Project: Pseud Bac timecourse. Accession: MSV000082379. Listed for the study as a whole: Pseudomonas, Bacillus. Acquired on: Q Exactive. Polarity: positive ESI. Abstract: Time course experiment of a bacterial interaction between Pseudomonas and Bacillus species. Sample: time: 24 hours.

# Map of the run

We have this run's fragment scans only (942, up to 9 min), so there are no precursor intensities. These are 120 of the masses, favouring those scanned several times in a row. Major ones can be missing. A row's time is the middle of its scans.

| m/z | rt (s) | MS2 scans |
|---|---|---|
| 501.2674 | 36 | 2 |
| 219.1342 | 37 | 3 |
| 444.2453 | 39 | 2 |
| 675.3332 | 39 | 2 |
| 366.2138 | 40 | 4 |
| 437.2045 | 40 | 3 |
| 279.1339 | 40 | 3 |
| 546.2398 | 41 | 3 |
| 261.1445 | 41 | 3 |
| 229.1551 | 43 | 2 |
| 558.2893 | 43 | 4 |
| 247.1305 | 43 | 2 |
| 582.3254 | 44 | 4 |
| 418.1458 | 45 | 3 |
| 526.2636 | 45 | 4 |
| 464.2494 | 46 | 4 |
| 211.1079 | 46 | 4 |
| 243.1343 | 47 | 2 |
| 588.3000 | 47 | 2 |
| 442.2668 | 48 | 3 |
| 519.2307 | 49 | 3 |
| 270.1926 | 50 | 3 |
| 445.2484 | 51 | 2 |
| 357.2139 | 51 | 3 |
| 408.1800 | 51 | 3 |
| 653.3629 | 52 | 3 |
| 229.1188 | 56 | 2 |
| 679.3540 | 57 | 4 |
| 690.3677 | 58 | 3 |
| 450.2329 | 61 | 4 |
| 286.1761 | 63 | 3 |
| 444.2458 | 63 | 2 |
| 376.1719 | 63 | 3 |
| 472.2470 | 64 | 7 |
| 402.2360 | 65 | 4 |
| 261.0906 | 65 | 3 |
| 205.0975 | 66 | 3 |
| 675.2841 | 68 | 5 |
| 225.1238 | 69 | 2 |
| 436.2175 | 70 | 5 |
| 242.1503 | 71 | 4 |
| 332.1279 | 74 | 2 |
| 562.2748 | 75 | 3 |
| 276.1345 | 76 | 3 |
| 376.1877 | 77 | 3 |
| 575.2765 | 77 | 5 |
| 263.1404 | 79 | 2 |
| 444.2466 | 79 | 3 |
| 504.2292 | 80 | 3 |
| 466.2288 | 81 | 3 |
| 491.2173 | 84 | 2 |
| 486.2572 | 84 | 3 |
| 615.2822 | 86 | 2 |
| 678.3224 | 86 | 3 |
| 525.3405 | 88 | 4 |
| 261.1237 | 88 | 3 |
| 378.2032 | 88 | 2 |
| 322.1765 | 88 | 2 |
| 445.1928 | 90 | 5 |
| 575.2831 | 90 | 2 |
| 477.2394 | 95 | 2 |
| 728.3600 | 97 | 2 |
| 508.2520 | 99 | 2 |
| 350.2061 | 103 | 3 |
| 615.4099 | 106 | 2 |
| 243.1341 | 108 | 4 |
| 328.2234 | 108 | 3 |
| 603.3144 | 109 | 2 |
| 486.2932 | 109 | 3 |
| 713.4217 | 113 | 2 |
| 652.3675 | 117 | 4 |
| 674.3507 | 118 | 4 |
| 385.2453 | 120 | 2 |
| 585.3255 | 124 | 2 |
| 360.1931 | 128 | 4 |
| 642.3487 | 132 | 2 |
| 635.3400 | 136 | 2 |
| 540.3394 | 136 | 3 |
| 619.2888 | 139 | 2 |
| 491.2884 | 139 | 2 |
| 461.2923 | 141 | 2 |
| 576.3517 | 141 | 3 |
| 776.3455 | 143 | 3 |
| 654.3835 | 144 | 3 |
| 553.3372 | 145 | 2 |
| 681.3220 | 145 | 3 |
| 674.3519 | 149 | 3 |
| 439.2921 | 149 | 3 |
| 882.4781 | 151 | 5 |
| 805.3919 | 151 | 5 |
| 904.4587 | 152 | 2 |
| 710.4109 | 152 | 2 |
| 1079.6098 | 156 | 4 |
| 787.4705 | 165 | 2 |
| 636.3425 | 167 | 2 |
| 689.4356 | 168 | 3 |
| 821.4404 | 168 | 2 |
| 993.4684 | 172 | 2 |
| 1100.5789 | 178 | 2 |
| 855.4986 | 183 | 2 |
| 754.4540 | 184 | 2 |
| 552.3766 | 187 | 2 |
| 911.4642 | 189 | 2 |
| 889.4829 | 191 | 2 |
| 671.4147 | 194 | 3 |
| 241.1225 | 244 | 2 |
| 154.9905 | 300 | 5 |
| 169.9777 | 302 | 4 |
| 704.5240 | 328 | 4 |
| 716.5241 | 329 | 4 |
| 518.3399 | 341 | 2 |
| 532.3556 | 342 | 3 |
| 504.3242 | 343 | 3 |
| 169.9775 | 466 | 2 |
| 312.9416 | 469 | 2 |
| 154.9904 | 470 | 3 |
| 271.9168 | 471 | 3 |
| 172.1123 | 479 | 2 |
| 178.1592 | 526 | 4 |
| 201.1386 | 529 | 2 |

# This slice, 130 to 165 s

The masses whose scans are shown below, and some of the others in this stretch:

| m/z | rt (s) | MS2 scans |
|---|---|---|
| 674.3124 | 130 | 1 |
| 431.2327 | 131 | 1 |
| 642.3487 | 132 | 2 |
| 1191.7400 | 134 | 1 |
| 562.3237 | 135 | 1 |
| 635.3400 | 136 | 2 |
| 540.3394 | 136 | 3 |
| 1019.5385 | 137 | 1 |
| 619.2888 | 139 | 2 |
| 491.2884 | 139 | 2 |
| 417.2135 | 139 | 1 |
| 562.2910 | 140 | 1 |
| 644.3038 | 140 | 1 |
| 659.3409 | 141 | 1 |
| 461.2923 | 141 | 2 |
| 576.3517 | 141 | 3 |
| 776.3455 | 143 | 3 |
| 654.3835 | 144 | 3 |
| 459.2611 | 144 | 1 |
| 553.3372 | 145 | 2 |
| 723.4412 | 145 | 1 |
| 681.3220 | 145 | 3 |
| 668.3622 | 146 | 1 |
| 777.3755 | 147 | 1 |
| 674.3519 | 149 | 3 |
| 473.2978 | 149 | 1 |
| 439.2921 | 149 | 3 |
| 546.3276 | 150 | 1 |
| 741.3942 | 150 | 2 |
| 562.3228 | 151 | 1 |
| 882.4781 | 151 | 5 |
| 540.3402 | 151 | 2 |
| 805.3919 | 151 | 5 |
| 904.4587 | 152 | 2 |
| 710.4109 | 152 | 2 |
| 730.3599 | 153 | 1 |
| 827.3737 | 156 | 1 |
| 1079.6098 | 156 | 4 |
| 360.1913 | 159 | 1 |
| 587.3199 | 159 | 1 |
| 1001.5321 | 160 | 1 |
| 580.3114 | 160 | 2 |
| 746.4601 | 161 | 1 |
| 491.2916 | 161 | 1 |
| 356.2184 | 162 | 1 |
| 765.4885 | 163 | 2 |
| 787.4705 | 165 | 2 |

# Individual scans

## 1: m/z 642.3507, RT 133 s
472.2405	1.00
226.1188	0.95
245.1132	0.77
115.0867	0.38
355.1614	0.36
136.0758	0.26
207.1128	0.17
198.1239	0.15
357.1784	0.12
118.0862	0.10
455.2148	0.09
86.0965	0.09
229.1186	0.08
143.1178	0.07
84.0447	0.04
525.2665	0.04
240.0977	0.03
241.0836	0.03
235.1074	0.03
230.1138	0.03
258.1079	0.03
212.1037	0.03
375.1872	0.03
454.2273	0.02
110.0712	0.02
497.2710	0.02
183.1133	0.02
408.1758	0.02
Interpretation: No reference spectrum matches. Ranked ion formulas (unconfirmed): C33H48N5O8+ 0.26. Low-mass fragments fit 143.1178 C7H15N2O+, 136.0758 C8H10NO+, 118.0862 C5H12NO2+, 115.0867 C5H11N2O+, 86.0965 C5H12N+.

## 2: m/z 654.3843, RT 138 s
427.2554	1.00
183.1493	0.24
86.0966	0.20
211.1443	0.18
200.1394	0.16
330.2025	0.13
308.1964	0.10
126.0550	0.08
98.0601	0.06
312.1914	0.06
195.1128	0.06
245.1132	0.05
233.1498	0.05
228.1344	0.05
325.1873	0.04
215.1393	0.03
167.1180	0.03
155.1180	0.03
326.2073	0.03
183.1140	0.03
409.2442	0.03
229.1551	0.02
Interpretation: [M+H]+ of C30H51N7O9; a weak lead is CCC(C)C(NC(=O)C(N)CC(N)=O)C(=O)N1CCCC1C(=O)N1CCCC1C(=O)NC(CC(C)C)C(=O)NC(C(=O)O)C(C)O or something close to it.
Peak assignments: 427.2554: C20H35N4O6+; 330.2025: C15H28N3O5+; 312.1914: C15H26N3O4+; 308.1964: C16H26N3O3+; 245.1132: C10H17N2O5+; 233.1498: C10H21N2O4+; 228.1344: C10H18N3O3+; 211.1443: C11H19N2O2+; 200.1394: C9H18N3O2+; 195.1128: C10H15N2O2+; 183.1493: C10H19N2O+; 126.0550: C6H8NO2+; 98.0601: C5H8NO+; 86.0966: C5H12N+

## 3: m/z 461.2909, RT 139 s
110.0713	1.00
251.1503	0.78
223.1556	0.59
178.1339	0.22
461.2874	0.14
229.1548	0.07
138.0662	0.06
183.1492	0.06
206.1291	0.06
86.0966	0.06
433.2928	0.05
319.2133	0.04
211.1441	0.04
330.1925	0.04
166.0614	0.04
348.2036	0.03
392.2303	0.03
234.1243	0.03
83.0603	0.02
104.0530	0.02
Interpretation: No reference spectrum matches. No formula scored well. Low-mass fragments fit 138.0662 C6H8N3O+, 110.0713 C5H8N3+, 86.0966 C5H12N+.

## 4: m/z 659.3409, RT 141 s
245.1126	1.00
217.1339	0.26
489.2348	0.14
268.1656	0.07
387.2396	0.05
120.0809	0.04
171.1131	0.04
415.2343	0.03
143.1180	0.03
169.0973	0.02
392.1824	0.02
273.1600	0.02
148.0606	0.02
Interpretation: [M+H]+ of C32H46N6O9; probably CC(NC(=O)C(N)C(C)C)C(=O)N1CCCC1C(=O)NC(Cc1ccccc1)C(=O)N1CCCC1C(=O)NC(CCC(=O)O)C(=O)O or a near isomer. Class: Carboxylic acids and derivatives.
Peak assignments: 489.2348: C24H33N4O7+; 268.1656: C13H22N3O3+; 245.1126: C10H17N2O5+; 217.1339: C13H17N2O+; 120.0809: C8H10N+

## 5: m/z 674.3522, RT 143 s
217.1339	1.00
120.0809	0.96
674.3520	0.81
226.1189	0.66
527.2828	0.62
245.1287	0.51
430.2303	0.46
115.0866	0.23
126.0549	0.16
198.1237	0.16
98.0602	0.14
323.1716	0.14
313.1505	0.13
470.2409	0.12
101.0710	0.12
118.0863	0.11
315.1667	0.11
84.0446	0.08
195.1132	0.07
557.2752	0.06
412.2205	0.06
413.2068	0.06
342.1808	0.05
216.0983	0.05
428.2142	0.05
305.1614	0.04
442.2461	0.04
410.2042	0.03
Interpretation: [M+H]+ of C32H47N7O9; probably CC(C)C(NC(=O)C(CO)NC(=O)C(CCC(N)=O)NC(=O)C1CCCN1C(=O)C1CCCN1C(=O)C(N)Cc1ccccc1)C(=O)O or a near isomer. Class: Polypeptides.
Peak assignments: 674.3520: precursor; 527.2828: C23H39N6O8+; 470.2409: C24H32N5O5+; 430.2303: C18H32N5O7+; 428.2142: C18H30N5O7+; 413.2068: C23H29N2O5+; 412.2205: C18H30N5O6+; 342.1808: C19H24N3O3+; 315.1667: C13H23N4O5+; 305.1614: C15H21N4O3+; 245.1287: C14H17N2O2+; 226.1189: C10H16N3O3+; 217.1339: C13H17N2O+; 216.0983: C8H14N3O4+; 198.1237: C9H16N3O2+; 195.1132: C10H15N2O2+; 126.0549: C6H8NO2+; 120.0809: C8H10N+; 118.0863: C5H12NO2+; 115.0866: C5H11N2O+; 101.0710: C4H9N2O+; 98.0602: C5H8NO+; 84.0446: C4H6NO+

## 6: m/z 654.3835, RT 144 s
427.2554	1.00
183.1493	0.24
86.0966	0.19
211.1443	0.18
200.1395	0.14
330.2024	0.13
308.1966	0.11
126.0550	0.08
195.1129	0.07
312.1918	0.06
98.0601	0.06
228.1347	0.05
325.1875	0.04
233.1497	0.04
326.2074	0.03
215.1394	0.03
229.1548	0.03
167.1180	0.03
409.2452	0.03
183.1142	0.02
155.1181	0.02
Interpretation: [M+H]+ of C30H51N7O9; a weak lead is CCC(C)C(NC(=O)C(N)CC(N)=O)C(=O)N1CCCC1C(=O)N1CCCC1C(=O)NC(CC(C)C)C(=O)NC(C(=O)O)C(C)O or something close to it. Class: Polypeptides.
Peak assignments: 427.2554: C20H35N4O6+; 330.2024: C15H28N3O5+; 325.1875: C15H25N4O4+; 312.1918: C15H26N3O4+; 308.1966: C16H26N3O3+; 228.1347: C10H18N3O3+; 211.1443: C11H19N2O2+; 200.1395: C9H18N3O2+; 195.1129: C10H15N2O2+; 183.1493: C10H19N2O+; 126.0550: C6H8NO2+; 98.0601: C5H8NO+; 86.0966: C5H12N+

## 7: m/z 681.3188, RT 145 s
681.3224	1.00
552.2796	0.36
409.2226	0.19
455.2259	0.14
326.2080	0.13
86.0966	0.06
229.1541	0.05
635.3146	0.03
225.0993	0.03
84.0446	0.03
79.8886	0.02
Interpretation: Elutes with scan 4, and the two masses fit one molecule, C32H46N6O9, as [M+H]+ there and [M+Na]+ here. Without that clue: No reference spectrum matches. Ranked ion formulas (unconfirmed): C40H45N2O8+ 0.34. Low-mass fragments fit 86.0966 C5H12N+, 84.0446 C4H6NO+.

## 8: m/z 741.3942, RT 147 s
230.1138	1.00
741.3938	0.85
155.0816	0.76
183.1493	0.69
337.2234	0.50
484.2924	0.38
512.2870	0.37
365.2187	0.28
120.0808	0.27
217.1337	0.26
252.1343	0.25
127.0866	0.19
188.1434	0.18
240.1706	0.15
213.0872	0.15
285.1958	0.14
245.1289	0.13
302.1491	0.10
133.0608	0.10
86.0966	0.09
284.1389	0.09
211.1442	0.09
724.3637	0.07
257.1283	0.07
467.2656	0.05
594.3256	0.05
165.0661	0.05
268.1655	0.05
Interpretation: Ion C36H53N8O9+, likely [M+H]+ of C36H52N8O9; structure open.
Peak assignments: 741.3938: precursor; 594.3256: C27H44N7O8+; 285.1958: C18H25N2O+; 284.1389: C16H18N3O2+; 268.1655: C13H22N3O3+; 257.1283: C15H17N2O2+; 252.1343: C12H18N3O3+; 245.1289: C14H17N2O2+; 240.1706: C12H22N3O2+; 230.1138: C9H16N3O4+; 217.1337: C13H17N2O+; 213.0872: C9H13N2O4+; 211.1442: C11H19N2O2+; 188.1434: C13H18N+; 183.1493: C10H19N2O+; 165.0661: C8H9N2O2+; 155.0816: C7H11N2O2+; 133.0608: C4H9N2O3+; 127.0866: C6H11N2O+; 120.0808: C8H10N+; 86.0966: C5H12N+
Possible structures for C36H52N8O9 [M+H]+ (probability): CCC(C)C(NC(=O)C1CCCN1C(=O)CNC(=O)C1CCCN1C(=O)C(N)Cc1ccccc1)C(=O)N1CCCC1C(=O)NC(CC(N)=O)C(=O)O (0.47); not listed (0.53)

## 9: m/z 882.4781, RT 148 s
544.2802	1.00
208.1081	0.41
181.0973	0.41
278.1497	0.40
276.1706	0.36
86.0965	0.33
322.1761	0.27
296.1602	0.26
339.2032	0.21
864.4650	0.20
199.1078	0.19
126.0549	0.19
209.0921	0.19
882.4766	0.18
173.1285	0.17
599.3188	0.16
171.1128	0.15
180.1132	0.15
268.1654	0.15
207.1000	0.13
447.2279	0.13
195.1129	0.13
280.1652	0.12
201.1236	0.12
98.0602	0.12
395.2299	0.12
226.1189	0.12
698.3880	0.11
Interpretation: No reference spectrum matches. No formula scored well. Mass differences fit H2O to 864.4650. Low-mass fragments fit 173.1285 C8H17N2O2+, 171.1128 C8H15N2O2+, 126.0549 C6H8NO2+, 98.0602 C5H8NO+, 86.0965 C5H12N+.

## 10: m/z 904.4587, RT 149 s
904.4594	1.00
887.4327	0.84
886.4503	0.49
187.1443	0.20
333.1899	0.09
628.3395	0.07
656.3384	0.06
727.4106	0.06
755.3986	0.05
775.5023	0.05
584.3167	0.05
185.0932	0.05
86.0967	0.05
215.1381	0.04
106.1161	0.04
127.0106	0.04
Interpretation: Ion formula probably C42H66N9O11S+. This scan alone may not settle the call.
Peak assignments: 904.4594: precursor; 887.4327: C42H63N8O11S+ (NH3 lost); 886.4503: C42H64N9O10S+ (H2O lost); 755.3986: C38H55N6O10+; 187.1443: C9H19N2O2+; 86.0967: C5H12N+

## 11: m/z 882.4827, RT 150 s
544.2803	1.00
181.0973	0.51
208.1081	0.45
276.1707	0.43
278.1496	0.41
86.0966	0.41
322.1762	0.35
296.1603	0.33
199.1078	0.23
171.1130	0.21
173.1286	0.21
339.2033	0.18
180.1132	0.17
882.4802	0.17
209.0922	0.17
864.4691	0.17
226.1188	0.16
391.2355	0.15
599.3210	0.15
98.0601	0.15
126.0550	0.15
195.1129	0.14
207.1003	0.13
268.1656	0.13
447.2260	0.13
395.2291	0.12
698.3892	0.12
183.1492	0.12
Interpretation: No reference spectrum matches. No formula scored well. Low-mass fragments fit 173.1286 C8H17N2O2+, 171.1130 C8H15N2O2+, 126.0550 C6H8NO2+, 98.0601 C5H8NO+, 86.0966 C5H12N+.

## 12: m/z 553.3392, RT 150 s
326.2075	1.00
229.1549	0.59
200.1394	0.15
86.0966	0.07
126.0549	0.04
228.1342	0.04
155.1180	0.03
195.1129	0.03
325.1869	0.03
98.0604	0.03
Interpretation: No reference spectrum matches. Ranked ion formulas (unconfirmed): C31H45N4O5+ 0.28. Low-mass fragments fit 86.0966 C5H12N+.

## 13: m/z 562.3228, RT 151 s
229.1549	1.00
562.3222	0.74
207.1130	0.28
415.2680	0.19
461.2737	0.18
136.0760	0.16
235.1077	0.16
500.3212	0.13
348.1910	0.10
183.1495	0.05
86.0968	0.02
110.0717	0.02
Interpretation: [M+Na]+ of C26H45N5O7; a weak lead is CCC(C)C(N)C(=O)N1CCCC1C(=O)N1CCCC1C(=O)NC(CC(C)C)C(=O)NC(C(=O)O)C(C)O or something close to it. Class: Polypeptides. This scan alone may not settle the call.
Peak assignments: 562.3222: precursor; 500.3212: C25H43N5NaO4+ (CH2O3 lost); 461.2737: C22H38N4NaO5+; 235.1077: C12H15N2O3+; 229.1549: C11H21N2O3+; 207.1130: C11H15N2O2+; 183.1495: C10H19N2O+; 136.0760: C8H10NO+
Possible structures for C26H45N5O7 [M+Na]+ (probability): CCC(C)C(N)C(=O)N1CCCC1C(=O)N1CCCC1C(=O)NC(CC(C)C)C(=O)NC(C(=O)O)C(C)O (0.21); CCC(C)C(N)C(=O)N1CCCC1C(=O)N1CCCC1C(=O)NC(C(=O)NC(C(=O)O)C(C)O)C(C)CC (in silico) (0.04); CC(C)CC(N)C(=O)N1CCCC1C(=O)N1CCCC1C(=O)NC(CC(C)C)C(=O)NC(C(=O)O)C(C)O (in silico) (0.03); CCC(C)C(NC(=O)C1CCCN1C(=O)C1CCCN1C(=O)C(N)CC(C)C)C(=O)NC(C(=O)O)C(C)O (in silico) (0.03); not listed (0.69)

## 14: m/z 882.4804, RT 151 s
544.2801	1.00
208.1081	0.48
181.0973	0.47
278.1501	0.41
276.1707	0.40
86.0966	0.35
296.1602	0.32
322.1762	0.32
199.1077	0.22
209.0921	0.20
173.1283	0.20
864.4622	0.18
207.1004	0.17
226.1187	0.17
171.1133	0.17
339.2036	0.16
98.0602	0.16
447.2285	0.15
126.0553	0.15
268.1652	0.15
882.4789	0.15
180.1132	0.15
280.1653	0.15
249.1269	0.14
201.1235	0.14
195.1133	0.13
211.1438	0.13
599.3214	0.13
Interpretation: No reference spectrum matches. No formula scored well. Low-mass fragments fit 171.1133 C8H15N2O2+, 126.0553 C6H8NO2+, 98.0602 C5H8NO+, 86.0966 C5H12N+.

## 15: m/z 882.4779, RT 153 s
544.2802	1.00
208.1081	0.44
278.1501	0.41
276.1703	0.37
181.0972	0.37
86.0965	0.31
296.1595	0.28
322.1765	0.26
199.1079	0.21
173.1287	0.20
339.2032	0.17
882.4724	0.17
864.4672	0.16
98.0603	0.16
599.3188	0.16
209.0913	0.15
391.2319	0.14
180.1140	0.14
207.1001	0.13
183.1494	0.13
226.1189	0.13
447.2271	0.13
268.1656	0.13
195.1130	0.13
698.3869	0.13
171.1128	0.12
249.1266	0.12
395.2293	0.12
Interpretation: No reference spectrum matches. No formula scored well. Mass differences fit H2O to 864.4672. Low-mass fragments fit 173.1287 C8H17N2O2+, 171.1128 C8H15N2O2+, 98.0603 C5H8NO+, 86.0965 C5H12N+.

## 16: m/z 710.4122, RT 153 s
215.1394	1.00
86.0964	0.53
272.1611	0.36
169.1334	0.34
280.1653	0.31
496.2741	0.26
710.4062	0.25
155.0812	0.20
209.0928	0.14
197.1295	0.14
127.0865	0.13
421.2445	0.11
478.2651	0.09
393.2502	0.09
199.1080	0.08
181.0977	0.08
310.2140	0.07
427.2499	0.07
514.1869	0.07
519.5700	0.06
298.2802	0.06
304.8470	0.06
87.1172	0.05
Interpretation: [M+H]+ of C33H55N7O10; a weak lead is CC(C)CC(NC(=O)C(NC(=O)C1CCCN1C(=O)C(N)CCC(=O)O)C(C)C)C(=O)NCC(=O)N1CCCC1C(=O)NC(C(=O)O)C(C)C or something close to it.
Peak assignments: 710.4062: precursor; 496.2741: C18H38N7O9+; 280.1653: C14H22N3O3+; 215.1394: C10H19N2O3+; 209.0928: C10H13N2O3+; 199.1080: C9H15N2O3+; 197.1295: C10H17N2O2+; 181.0977: C9H13N2O2+; 169.1334: C9H17N2O+; 155.0812: C7H11N2O2+; 127.0865: C6H11N2O+; 87.1172: C6H15+; 86.0964: C5H12N+

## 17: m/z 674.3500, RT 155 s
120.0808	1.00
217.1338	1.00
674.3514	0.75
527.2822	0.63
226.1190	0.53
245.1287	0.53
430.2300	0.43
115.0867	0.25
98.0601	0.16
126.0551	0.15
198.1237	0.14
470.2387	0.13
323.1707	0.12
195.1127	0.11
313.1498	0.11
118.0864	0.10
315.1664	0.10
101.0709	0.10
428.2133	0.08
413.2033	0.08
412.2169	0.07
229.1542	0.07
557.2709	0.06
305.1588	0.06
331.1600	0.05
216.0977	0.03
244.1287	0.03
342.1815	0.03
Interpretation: [M+H]+ of C32H47N7O9; probably CC(C)C(NC(=O)C(CO)NC(=O)C(CCC(N)=O)NC(=O)C1CCCN1C(=O)C1CCCN1C(=O)C(N)Cc1ccccc1)C(=O)O or a near isomer. Class: Polypeptides.
Peak assignments: 674.3514: precursor; 557.2709: C27H37N6O7+; 527.2822: C23H39N6O8+; 430.2300: C18H32N5O7+; 428.2133: C18H30N5O7+; 413.2033: C18H29N4O7+; 245.1287: C14H17N2O2+; 229.1542: C11H21N2O3+; 226.1190: C10H16N3O3+; 217.1338: C13H17N2O+; 198.1237: C9H16N3O2+; 195.1127: C10H15N2O2+; 126.0551: C6H8NO2+; 120.0808: C8H10N+; 118.0864: C5H12NO2+; 115.0867: C5H11N2O+; 101.0709: C4H9N2O+; 98.0601: C5H8NO+

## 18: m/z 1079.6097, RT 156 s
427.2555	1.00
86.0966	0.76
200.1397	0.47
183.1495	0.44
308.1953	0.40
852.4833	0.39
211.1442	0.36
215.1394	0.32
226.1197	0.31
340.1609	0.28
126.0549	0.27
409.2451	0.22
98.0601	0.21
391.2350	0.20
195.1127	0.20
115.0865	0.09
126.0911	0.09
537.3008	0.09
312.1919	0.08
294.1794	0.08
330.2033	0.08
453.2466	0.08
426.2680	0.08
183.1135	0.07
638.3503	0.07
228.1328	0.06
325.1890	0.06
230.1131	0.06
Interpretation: [M+H]+ of C49H82N12O15; a weak lead is CCC(C)C(NC(=O)C(N)CC(N)=O)C(=O)N1CCCC1C(=O)N1CCCC1C(=O)NC(CC(C)C)C(=O)NC(C(=O)NC(CCC(N)=O)C(=O)NC(C(=O)N1CCCC1C(=O)NC(C(=O)O)C(C)C)C(C)O)C(C)O or something close to it.
Peak assignments: 426.2680: C15H36N7O7+; 325.1890: C16H21N8+; 312.1919: C15H26N3O4+; 308.1953: C12H22N9O+; 294.1794: C11H20N9O+; 230.1131: C9H16N3O4+; 226.1197: C10H16N3O3+; 215.1394: C10H19N2O3+; 211.1442: C11H19N2O2+; 200.1397: C9H18N3O2+; 195.1127: C10H15N2O2+; 183.1495: C10H19N2O+; 183.1135: C9H15N2O2+; 126.0911: C7H12NO+; 126.0549: C6H8NO2+; 115.0865: C5H11N2O+; 98.0601: C5H8NO+; 86.0966: C5H12N+

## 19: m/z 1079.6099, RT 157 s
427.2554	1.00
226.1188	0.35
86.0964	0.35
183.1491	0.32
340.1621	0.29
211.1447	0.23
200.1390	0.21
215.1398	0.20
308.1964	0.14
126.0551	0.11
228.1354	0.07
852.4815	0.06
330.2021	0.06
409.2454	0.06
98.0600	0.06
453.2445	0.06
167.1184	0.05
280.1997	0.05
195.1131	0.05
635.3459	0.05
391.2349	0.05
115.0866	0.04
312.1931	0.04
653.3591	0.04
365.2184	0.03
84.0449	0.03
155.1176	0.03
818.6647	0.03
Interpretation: Ion formula probably C49H83N12O15+.
Peak assignments: 330.2021: C15H28N3O5+; 308.1964: C16H26N3O3+; 280.1997: C11H22N9+; 228.1354: C10H18N3O3+; 226.1188: C10H16N3O3+; 215.1398: C10H19N2O3+; 211.1447: C11H19N2O2+; 200.1390: C9H18N3O2+; 195.1131: C10H15N2O2+; 183.1491: C10H19N2O+; 167.1184: C9H15N2O+; 126.0551: C6H8NO2+; 115.0866: C5H11N2O+; 98.0600: C5H8NO+; 86.0964: C5H12N+

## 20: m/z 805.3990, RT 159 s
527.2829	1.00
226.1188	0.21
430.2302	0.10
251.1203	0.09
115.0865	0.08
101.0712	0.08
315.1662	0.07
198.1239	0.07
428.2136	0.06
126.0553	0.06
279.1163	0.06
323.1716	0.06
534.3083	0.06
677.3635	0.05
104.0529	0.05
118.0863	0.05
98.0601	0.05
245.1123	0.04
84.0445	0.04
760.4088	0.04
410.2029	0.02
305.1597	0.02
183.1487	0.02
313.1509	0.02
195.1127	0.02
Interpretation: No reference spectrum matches. No formula scored well. Low-mass fragments fit 126.0553 C6H8NO2+, 115.0865 C5H11N2O+, 101.0712 C4H9N2O+.

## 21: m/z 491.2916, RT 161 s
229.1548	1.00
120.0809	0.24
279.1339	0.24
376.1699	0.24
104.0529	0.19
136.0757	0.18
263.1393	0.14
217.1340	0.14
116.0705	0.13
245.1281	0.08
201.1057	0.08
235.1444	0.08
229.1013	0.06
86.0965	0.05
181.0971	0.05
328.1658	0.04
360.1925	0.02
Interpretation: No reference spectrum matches. No formula scored well. Low-mass fragments fit 136.0757 C8H10NO+, 120.0809 C8H10N+, 116.0705 C5H10NO2+, 86.0965 C5H12N+.

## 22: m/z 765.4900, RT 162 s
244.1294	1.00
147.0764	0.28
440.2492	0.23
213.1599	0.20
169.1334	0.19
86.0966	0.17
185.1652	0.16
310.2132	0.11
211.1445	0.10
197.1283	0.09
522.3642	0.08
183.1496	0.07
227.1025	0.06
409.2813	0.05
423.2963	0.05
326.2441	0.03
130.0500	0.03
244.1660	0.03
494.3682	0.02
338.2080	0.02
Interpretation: Ion C37H65N8O9+, likely [M+H]+ of C37H64N8O9; structure open.
Peak assignments: 310.2132: C16H28N3O3+; 244.1294: C10H18N3O4+; 227.1025: C10H15N2O4+; 213.1599: C11H21N2O2+; 211.1445: C11H19N2O2+; 197.1283: C10H17N2O2+; 185.1652: C10H21N2O+; 183.1496: C10H19N2O+; 169.1334: C9H17N2O+; 147.0764: C5H11N2O3+; 86.0966: C5H12N+

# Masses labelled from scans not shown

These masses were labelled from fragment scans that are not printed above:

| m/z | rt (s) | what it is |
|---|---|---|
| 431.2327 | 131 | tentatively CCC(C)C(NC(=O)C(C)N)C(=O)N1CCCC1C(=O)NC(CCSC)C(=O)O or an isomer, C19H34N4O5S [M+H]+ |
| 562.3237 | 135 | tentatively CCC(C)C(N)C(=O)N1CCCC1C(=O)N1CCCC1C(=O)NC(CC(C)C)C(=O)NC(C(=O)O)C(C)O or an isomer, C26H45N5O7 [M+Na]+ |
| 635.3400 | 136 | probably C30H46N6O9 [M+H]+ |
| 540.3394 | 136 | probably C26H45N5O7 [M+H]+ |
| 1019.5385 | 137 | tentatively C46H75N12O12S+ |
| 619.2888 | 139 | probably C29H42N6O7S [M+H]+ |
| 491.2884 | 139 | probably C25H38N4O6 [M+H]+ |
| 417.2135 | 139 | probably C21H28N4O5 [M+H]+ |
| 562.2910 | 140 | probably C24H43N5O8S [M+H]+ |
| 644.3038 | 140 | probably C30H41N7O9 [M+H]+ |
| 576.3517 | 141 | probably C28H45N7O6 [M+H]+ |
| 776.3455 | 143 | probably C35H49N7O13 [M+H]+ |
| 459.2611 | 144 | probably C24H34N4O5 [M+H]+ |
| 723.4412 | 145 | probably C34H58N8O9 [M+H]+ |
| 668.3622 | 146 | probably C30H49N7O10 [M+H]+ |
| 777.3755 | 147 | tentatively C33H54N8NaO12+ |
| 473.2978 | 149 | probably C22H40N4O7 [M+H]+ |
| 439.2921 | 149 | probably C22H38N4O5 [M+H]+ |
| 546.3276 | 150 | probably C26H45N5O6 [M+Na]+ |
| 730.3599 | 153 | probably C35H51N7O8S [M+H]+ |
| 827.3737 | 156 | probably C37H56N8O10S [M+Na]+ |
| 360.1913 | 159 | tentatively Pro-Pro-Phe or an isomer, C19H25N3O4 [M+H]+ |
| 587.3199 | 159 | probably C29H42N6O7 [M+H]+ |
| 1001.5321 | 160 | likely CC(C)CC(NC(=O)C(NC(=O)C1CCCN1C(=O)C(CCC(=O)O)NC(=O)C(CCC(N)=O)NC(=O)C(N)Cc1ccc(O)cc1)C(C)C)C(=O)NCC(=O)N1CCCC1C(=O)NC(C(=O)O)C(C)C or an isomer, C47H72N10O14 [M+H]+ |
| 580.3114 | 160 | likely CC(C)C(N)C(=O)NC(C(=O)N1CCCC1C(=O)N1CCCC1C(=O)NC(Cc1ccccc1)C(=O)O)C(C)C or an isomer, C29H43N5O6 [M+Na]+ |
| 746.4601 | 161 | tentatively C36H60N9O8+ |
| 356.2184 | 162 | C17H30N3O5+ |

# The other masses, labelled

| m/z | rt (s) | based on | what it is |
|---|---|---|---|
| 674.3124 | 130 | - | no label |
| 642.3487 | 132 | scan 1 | no label |
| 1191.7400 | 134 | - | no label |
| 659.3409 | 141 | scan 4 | likely CC(NC(=O)C(N)C(C)C)C(=O)N1CCCC1C(=O)NC(Cc1ccccc1)C(=O)N1CCCC1C(=O)NC(CCC(=O)O)C(=O)O or an isomer, C32H46N6O9 [M+H]+ |
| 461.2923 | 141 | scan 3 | no label |
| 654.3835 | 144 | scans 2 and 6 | tentatively CCC(C)C(NC(=O)C(N)CC(N)=O)C(=O)N1CCCC1C(=O)N1CCCC1C(=O)NC(CC(C)C)C(=O)NC(C(=O)O)C(C)O or an isomer, C30H51N7O9 [M+H]+ |
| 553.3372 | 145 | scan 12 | no label |
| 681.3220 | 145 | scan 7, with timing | probably [M+Na]+ of the molecule that gives 659.3409 (C32H46N6O9) |
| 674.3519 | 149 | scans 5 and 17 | likely CC(C)C(NC(=O)C(CO)NC(=O)C(CCC(N)=O)NC(=O)C1CCCN1C(=O)C1CCCN1C(=O)C(N)Cc1ccccc1)C(=O)O or an isomer, C32H47N7O9 [M+H]+ |
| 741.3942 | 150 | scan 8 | probably C36H52N8O9 [M+H]+ |
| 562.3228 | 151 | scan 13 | tentatively CCC(C)C(N)C(=O)N1CCCC1C(=O)N1CCCC1C(=O)NC(CC(C)C)C(=O)NC(C(=O)O)C(C)O or an isomer, C26H45N5O7 [M+Na]+ |
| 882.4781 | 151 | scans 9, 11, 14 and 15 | no label |
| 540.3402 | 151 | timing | probably [M+H]+ of the molecule that gives 562.3228 (C26H45N5O7) |
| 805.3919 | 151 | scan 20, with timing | probably [M+H]+ of the molecule that gives 827.3737 (C37H56N8O10S) |
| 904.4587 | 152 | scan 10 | tentatively C42H66N9O11S+ |
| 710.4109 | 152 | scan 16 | tentatively CC(C)CC(NC(=O)C(NC(=O)C1CCCN1C(=O)C(N)CCC(=O)O)C(C)C)C(=O)NCC(=O)N1CCCC1C(=O)NC(C(=O)O)C(C)C or an isomer, C33H55N7O10 [M+H]+ |
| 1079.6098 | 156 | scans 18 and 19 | tentatively CCC(C)C(NC(=O)C(N)CC(N)=O)C(=O)N1CCCC1C(=O)N1CCCC1C(=O)NC(CC(C)C)C(=O)NC(C(=O)NC(CCC(N)=O)C(=O)NC(C(=O)N1CCCC1C(=O)NC(C(=O)O)C(C)C)C(C)O)C(C)O or an isomer, C49H82N12O15 [M+H]+ |
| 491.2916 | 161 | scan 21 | no label |
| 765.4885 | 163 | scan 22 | probably C37H64N8O9 [M+H]+ |
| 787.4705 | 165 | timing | probably [M+Na]+ of the molecule that gives 765.4885 (C37H64N8O9) |

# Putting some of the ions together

- At 141 s, 2 masses probably come from one molecule, likely CC(NC(=O)C(N)C(C)C)C(=O)N1CCCC1C(=O)NC(Cc1ccccc1)C(=O)N1CCCC1C(=O)NC(CCC(=O)O)C(=O)O or an isomer (C32H46N6O9): 659.3409 [M+H]+ and 681.3220 [M+Na]+.
- At 151 s, 2 masses probably come from one molecule, tentatively CCC(C)C(N)C(=O)N1CCCC1C(=O)N1CCCC1C(=O)NC(CC(C)C)C(=O)NC(C(=O)O)C(C)O or an isomer (C26H45N5O7): 562.3228 [M+Na]+ and 540.3402 [M+H]+.
- At 156 s, 2 masses probably come from one molecule, C37H56N8O10S: 827.3737 [M+Na]+ and 805.3919 [M+H]+.
- At 163 s, 2 masses probably come from one molecule, C37H64N8O9: 765.4885 [M+H]+ and 787.4705 [M+Na]+.